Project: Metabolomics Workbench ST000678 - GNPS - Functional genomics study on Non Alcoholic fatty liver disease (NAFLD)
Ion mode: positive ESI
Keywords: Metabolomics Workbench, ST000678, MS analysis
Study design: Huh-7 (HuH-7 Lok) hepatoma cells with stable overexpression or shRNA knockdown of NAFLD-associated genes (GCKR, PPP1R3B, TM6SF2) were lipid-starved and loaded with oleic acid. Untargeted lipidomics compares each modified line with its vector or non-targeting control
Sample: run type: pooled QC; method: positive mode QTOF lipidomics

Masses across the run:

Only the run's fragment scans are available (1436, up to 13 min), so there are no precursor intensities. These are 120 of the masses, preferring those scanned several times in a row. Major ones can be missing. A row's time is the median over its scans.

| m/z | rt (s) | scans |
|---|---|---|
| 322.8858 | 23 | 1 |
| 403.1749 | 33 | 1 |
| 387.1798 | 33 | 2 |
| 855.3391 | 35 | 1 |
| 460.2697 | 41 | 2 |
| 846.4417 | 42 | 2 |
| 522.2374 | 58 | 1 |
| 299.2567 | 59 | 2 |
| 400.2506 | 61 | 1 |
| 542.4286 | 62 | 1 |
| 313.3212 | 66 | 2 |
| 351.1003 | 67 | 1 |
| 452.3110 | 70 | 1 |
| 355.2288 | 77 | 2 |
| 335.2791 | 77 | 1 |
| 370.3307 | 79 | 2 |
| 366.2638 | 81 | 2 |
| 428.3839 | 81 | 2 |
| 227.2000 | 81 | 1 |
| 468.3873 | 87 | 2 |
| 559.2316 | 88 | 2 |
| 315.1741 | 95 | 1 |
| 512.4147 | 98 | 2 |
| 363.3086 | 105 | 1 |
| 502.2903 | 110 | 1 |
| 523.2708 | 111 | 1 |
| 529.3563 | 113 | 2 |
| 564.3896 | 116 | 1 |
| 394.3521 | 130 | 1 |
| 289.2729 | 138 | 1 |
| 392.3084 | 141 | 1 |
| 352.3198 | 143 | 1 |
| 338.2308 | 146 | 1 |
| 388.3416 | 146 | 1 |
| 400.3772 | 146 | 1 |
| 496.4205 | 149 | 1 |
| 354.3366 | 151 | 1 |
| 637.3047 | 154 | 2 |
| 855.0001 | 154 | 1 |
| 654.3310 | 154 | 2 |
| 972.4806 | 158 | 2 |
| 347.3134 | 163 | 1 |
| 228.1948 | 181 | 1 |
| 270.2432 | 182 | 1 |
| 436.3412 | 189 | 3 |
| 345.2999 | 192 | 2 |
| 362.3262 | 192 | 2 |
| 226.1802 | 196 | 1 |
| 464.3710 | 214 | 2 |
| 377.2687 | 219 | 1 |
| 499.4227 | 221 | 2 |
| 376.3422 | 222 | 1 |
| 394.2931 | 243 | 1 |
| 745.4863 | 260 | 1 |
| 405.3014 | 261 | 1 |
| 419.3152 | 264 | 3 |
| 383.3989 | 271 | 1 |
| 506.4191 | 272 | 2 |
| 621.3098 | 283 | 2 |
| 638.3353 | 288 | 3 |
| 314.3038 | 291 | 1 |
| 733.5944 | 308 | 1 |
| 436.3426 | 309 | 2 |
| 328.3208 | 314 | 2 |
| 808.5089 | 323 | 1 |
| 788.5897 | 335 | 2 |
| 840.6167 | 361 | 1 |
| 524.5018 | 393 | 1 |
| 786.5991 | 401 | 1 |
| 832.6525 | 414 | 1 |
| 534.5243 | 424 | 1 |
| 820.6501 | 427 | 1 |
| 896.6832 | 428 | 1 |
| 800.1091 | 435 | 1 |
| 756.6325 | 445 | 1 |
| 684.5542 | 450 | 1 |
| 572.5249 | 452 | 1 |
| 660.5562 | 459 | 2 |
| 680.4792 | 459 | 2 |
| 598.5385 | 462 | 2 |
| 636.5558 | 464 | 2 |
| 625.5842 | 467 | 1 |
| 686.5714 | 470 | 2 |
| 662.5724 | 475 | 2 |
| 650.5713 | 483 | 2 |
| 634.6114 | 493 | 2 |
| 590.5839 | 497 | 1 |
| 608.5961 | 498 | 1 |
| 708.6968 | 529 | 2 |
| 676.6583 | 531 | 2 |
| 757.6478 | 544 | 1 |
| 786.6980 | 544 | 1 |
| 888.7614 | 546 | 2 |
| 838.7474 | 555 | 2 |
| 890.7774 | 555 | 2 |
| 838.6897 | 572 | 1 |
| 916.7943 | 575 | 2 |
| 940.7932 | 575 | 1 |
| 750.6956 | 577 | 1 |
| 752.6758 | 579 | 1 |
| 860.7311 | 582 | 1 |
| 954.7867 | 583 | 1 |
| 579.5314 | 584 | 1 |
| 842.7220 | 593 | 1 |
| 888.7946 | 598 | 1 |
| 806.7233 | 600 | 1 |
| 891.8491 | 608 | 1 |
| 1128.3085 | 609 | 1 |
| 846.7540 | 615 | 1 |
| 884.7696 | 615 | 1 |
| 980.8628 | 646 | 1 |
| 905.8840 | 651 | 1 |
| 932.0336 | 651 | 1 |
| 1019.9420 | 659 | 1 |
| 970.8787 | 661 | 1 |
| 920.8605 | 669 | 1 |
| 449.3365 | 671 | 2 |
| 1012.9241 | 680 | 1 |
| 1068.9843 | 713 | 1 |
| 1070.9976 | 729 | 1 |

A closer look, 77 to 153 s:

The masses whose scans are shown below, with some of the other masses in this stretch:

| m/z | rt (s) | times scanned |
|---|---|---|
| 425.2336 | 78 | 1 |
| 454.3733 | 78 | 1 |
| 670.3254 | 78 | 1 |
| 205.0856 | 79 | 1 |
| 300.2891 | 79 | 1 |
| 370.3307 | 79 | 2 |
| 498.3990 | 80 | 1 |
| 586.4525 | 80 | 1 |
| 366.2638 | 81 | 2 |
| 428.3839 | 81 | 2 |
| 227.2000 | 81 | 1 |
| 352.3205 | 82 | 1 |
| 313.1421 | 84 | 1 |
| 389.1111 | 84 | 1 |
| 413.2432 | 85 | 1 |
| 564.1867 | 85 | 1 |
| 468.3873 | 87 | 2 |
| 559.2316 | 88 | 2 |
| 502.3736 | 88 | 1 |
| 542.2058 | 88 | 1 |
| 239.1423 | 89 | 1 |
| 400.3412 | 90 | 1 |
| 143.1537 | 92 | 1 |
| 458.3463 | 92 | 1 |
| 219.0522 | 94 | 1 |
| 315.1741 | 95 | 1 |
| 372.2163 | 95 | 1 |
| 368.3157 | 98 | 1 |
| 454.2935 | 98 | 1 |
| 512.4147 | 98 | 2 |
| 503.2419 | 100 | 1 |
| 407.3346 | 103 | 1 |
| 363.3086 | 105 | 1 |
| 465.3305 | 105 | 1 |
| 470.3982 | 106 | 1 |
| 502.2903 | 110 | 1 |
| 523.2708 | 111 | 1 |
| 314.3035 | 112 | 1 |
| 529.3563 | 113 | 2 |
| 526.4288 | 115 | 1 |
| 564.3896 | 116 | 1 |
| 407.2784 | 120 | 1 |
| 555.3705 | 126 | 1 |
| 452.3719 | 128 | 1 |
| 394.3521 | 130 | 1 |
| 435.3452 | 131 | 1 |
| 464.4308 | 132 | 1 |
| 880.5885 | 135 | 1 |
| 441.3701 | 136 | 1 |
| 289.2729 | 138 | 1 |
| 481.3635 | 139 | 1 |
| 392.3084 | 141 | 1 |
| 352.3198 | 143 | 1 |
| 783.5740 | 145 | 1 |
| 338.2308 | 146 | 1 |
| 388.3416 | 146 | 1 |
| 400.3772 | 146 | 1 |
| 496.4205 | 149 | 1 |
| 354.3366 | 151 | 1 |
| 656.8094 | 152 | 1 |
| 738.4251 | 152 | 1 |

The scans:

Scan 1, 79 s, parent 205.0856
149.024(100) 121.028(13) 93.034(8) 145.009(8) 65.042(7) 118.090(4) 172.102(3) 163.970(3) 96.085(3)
[M+H-H2O]+ of C12H14O4, probably Monobutyl phthalate, CCCCOC(=O)c1ccccc1C(=O)O. This scan alone may not settle the call. Estimated probability 0.74.
Possible structures for C12H14O4 [M+H-H2O]+ (probability):
  Monobutyl phthalate, CCCCOC(=O)c1ccccc1C(=O)O, p=74%
  not listed, p=26%

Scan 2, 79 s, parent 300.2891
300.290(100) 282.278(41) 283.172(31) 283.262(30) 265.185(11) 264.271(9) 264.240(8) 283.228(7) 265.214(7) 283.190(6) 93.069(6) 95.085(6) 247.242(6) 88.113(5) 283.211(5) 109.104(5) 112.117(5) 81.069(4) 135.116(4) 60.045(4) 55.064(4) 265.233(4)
Fragments: 283.262 C18H35O2+, 282.278 C18H36NO+, 93.069 C7H9+. The ion is C18H38NO2+.

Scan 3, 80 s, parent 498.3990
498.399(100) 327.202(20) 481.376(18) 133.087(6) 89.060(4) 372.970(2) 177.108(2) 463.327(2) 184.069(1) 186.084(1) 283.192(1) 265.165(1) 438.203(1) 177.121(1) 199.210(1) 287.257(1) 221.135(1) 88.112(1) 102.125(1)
Ion C25H56NO8+, likely [M+NH4]+ of C25H52O8; structure open. Estimated probability 0.96. Likely class: Organooxygen compounds.

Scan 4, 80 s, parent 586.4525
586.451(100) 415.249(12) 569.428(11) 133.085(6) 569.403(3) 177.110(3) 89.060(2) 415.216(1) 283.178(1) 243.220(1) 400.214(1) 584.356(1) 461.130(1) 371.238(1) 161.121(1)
Tentative composition C29H64NO10+. The call may need more than this one scan. Estimated probability 0.53.
Possible structures for C29H60O10 [M+NH4]+ (probability):
  CCOC(C)COC(C)COC(C)COC(C)COC(C)COC(C)COC(C)COC(C)COC(C)CO, p=15%
  CCOCC(C)OCC(C)OCC(C)OCC(C)OCC(C)OCC(C)OCC(C)OCC(C)OCC(C)O, p=9%
  not listed, p=76%

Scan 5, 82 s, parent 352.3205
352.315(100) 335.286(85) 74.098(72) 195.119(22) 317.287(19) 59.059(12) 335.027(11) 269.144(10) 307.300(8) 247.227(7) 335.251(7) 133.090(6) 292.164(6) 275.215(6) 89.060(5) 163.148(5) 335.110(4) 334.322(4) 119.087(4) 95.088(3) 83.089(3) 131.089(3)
Small ions: 163.148 C12H19+, 89.060 C4H9O2+.

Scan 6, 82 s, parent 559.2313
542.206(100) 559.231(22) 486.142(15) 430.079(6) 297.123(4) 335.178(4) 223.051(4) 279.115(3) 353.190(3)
Ranked ion formulas (unconfirmed): C34H31N4O4+ 0.22; C32H32N4NaO4+ 0.21. Neutral losses: NH3 to 542.206.

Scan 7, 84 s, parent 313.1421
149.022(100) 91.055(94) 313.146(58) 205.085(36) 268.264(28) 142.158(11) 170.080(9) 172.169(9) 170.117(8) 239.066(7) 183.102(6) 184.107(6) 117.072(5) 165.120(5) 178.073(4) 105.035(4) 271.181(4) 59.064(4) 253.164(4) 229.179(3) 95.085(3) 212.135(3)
Small ions: 142.158 C9H20N+, 91.055 C7H7+. Often a marker: 91.055 (benzyl or tropylium); isomers are possible.

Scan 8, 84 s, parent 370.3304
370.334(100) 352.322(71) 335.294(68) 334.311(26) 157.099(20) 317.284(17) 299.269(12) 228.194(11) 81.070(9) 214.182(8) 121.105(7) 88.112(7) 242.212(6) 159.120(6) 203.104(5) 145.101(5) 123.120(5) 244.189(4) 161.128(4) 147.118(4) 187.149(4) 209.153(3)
Assigned ions: 352.322 C22H42NO2+, 335.294 C22H39O2+, 334.311 C22H40NO+. Ion C22H44NO3+, likely [M+H]+ of C22H43NO3; structure open. Estimated probability 0.78.

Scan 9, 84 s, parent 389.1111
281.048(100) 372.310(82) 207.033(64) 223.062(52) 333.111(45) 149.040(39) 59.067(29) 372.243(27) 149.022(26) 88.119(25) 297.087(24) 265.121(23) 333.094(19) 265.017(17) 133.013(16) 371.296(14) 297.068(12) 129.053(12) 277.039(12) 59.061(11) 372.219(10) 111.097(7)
Likely siloxane background ion. This scan alone may not settle the call. Estimated probability 0.93.

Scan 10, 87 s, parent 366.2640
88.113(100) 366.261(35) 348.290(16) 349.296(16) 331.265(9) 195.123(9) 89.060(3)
Ranked ion formulas (unconfirmed): C21H36NO4+ 0.59. Small ions: 88.113 C5H14N+.

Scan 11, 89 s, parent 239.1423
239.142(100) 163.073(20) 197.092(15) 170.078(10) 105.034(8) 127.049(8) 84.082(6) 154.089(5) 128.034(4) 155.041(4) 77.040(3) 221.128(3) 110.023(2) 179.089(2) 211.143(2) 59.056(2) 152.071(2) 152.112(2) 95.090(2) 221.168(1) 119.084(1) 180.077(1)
No annotation.

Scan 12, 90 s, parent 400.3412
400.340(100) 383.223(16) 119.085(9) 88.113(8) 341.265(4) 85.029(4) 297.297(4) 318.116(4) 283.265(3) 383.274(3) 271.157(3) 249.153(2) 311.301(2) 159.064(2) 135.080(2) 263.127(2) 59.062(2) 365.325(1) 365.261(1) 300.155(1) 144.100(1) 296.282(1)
The ion is C23H46NO4+.

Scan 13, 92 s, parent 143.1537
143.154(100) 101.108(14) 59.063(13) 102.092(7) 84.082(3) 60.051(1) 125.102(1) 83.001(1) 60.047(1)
Tentative composition C8H19N2+. This ion alone may not settle the call.

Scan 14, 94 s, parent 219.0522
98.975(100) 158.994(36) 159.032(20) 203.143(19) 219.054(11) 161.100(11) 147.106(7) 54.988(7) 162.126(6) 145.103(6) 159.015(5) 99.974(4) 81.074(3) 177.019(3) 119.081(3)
Likely metal adduct ion. Estimated probability 0.60.

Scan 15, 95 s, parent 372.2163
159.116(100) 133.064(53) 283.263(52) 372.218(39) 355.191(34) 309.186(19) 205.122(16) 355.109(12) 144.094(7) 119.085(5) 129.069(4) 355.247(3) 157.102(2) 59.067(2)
The ion is C22H30NO4+. Estimated probability 0.93.

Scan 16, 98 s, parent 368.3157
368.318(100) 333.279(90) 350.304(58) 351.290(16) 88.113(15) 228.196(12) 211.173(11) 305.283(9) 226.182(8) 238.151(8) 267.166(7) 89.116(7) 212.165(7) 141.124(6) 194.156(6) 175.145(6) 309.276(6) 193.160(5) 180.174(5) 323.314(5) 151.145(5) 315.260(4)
Peaks explained: 351.290 C22H39O3+, 350.304 C22H40NO2+, 333.279 C22H37O2+, 305.283 C21H37O+, 228.196 C13H26NO2+, 88.113 C5H14N+. Ion C22H42NO3+, likely [M+H]+ of C22H41NO3; structure open. Estimated probability 0.89.

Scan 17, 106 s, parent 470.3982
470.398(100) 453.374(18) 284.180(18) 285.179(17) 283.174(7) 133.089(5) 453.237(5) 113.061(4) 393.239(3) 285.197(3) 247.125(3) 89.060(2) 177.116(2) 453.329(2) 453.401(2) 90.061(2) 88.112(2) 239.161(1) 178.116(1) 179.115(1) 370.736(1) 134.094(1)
Neutral losses: NH3 to 453.374. Small ions: 89.060 C4H9O2+, 88.112 C5H14N+.

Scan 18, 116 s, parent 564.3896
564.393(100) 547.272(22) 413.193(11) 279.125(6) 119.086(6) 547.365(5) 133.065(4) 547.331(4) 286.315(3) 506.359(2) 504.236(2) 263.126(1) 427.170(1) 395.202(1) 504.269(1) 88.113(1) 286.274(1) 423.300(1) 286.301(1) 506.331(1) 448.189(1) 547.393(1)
Neutral losses: NH3 to 547.365. Small ions: 119.086 C9H11+.

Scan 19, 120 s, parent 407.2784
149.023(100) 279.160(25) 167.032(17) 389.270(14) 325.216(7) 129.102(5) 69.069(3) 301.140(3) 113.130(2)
Assigned product ions: 389.270 C24H37O4+, 325.216 C22H29O2+, 279.160 C16H23O4+, 149.023 C8H5O3+. Ion C24H39O5+, likely [M+H]+ of C24H38O5; structure open. Estimated probability 0.99. Likely class: Benzene and substituted derivatives.

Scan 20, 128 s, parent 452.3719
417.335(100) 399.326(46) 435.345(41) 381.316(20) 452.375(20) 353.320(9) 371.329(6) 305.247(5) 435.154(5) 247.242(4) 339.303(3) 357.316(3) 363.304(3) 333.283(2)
Fragments: 435.345 C27H47O4+, 417.335 C27H45O3+, 399.326 C27H43O2+, 381.316 C27H41O+. Ion C27H50NO4+, likely [M+NH4]+ of C27H46O4; structure open. Estimated probability 0.82.
Possible structures for C27H46O4 [M+NH4]+ (probability):
  CC(C)CCCC(C)C1CCC2C(CC(=O)O)C(C3(C)CCC(O)CC3=O)CCC12C, p=20%
  CC(C)CCCC(C)C1CCC2C3OC(=O)CC4C(O)C(O)CCC4(C)C3CCC12C, p=15%
  CC(C)CCCC(C)C1CCC2C3CC(=O)OC(C)(CCCCC(=O)O)C3CCC12C, p=8%
  CC(C)CCCC(C)C1CCC2C3CC(=O)C4(O)CC(O)C(O)CC4(C)C3CCC12C, p=4%
  not listed, p=53%

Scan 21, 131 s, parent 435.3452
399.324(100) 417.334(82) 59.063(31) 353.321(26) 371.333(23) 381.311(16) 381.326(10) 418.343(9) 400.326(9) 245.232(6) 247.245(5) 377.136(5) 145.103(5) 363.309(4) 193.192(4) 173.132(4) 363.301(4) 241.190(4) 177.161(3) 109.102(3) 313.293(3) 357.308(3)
Comes out with scan 20, and the two masses fit one molecule, C27H46O4, as [M+NH4]+ there and [M+H]+ here. So this ion is probably C27H47O4+.
Possible structures for C27H46O4 [M+H]+ (probability):
  CC(C)CCCC(C)C1CCC2C(CC(=O)O)C(C3(C)CCC(O)CC3=O)CCC12C, p=24%
  CC(C)CCCC(C)C1CCC2C3CC(=O)OC(C)(CCCCC(=O)O)C3CCC12C, p=13%
  CC(C)CCCC(C)C1CCC2C3CC(O)C4(O)CC(O)CC(=O)C4(C)C3CCC12C, p=4%
  CC(C)CCCC(C)C1CCC2C3C(O)C(=O)C4CC(O)CCC4(C)C3(O)CCC12C, p=3%
  CC(C)CCCC(C)C1CCC2C3C(=O)C(O)C4(O)CC(O)CCC4(C)C3CCC12C, p=3%
  not listed, p=53%

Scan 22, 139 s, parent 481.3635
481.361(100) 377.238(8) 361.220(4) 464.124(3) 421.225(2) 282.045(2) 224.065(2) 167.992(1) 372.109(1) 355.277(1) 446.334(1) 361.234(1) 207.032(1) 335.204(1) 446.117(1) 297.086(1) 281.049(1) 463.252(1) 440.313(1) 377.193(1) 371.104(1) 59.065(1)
Tentative composition C30H50NaO3+. This ion alone may not settle the call.

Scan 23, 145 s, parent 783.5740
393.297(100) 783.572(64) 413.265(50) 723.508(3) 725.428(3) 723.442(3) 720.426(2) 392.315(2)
Ion C46H80NaO8+, likely [M+Na]+ of C46H80O8; structure open. Estimated probability 0.73.
Possible structures for C46H80O8 [M+Na]+ (probability):
  CC(CCC(=O)O)C1CCC2C3C(O)CC4CC(OC(=O)CCCCCCCCCCCCCCCCCCCCC(=O)O)CCC4(C)C3CC(O)C12C (in silico), p=13%
  not listed, p=87%

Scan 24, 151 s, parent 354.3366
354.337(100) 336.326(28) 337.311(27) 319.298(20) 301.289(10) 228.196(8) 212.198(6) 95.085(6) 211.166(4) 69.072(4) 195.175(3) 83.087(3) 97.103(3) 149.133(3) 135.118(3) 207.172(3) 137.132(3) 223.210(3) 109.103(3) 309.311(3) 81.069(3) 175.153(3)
Assigned ions: 337.311 C22H41O2+, 336.326 C22H42NO+, 319.298 C22H39O+, 301.289 C22H37+. Ion C22H44NO2+, likely [M+H]+ of C22H43NO2; structure open. Estimated probability 0.72.

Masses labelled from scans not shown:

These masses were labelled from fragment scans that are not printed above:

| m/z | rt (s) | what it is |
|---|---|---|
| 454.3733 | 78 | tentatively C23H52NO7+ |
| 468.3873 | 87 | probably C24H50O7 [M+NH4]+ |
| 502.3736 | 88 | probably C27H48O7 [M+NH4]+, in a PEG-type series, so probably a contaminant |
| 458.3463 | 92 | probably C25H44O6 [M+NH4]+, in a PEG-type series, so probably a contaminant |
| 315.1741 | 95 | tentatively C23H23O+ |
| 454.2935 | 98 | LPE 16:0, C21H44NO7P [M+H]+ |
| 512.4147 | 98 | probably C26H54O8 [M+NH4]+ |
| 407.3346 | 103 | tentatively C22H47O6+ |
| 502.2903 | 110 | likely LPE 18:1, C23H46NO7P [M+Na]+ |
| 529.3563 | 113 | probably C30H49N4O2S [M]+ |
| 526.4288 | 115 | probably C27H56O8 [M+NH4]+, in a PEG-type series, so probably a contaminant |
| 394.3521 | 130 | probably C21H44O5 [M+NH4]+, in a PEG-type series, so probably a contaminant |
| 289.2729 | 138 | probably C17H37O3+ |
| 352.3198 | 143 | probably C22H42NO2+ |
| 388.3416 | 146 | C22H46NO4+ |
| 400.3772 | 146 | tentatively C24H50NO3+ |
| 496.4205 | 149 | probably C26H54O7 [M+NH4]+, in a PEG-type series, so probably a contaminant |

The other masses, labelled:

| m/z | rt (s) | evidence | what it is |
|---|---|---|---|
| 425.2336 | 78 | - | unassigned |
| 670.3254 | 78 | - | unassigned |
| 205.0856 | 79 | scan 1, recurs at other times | likely Monobutyl phthalate, C12H14O4 [M+H-H2O]+, usually a lab contaminant (perhaps background, or a peak's tail) |
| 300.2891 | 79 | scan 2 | probably C18H38NO2+ |
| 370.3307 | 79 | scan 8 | probably C22H43NO3 [M+H]+ |
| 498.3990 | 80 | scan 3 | probably C25H52O8 [M+NH4]+ |
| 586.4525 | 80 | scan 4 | tentatively C29H64NO10+ |
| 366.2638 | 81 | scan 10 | unassigned |
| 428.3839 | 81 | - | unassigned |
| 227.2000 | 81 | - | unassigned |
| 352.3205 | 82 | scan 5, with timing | probably [M+H-H2O]+ of the molecule that gives 370.3307 (C22H43NO3) |
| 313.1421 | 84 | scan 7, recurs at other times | unassigned (perhaps background, or a peak's tail) |
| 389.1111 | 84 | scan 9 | probably a siloxane background ion |
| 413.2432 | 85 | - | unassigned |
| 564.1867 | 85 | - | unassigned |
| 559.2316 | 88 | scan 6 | unassigned |
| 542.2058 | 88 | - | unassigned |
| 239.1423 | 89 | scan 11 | unassigned |
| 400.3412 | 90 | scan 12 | probably C23H46NO4+ |
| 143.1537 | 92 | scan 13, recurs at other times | tentatively C8H19N2+ (perhaps background, or a peak's tail) |
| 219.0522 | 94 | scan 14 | probably a metal adduct ion |
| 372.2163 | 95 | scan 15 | C22H30NO4+ |
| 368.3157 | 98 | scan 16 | probably C22H41NO3 [M+H]+ |
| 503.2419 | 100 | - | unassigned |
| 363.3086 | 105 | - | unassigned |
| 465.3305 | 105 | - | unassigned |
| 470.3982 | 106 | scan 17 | unassigned |
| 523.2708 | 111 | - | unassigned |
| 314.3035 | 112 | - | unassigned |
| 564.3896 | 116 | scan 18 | unassigned |
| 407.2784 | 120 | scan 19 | probably C24H38O5 [M+H]+ |
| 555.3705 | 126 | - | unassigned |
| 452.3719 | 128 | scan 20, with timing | probably [M+NH4]+ of the molecule that gives 435.3452 (C27H46O4) |
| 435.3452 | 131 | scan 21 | probably C27H46O4 [M+H]+ |
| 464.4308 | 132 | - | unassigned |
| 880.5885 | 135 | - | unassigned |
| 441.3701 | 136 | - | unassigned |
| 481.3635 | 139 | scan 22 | tentatively C30H50NaO3+ |
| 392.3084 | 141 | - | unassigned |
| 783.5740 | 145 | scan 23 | probably C46H80O8 [M+Na]+ |
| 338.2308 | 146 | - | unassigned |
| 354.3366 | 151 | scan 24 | probably C22H43NO2 [M+H]+ |
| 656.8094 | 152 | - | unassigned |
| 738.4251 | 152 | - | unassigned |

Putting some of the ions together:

- At 79 s, 2 masses probably come from one molecule, C22H43NO3: 370.3307 [M+H]+ and 352.3205 [M+H-H2O]+.
- At 131 s, 2 masses probably come from one molecule, C27H46O4: 435.3452 [M+H]+ and 452.3719 [M+NH4]+.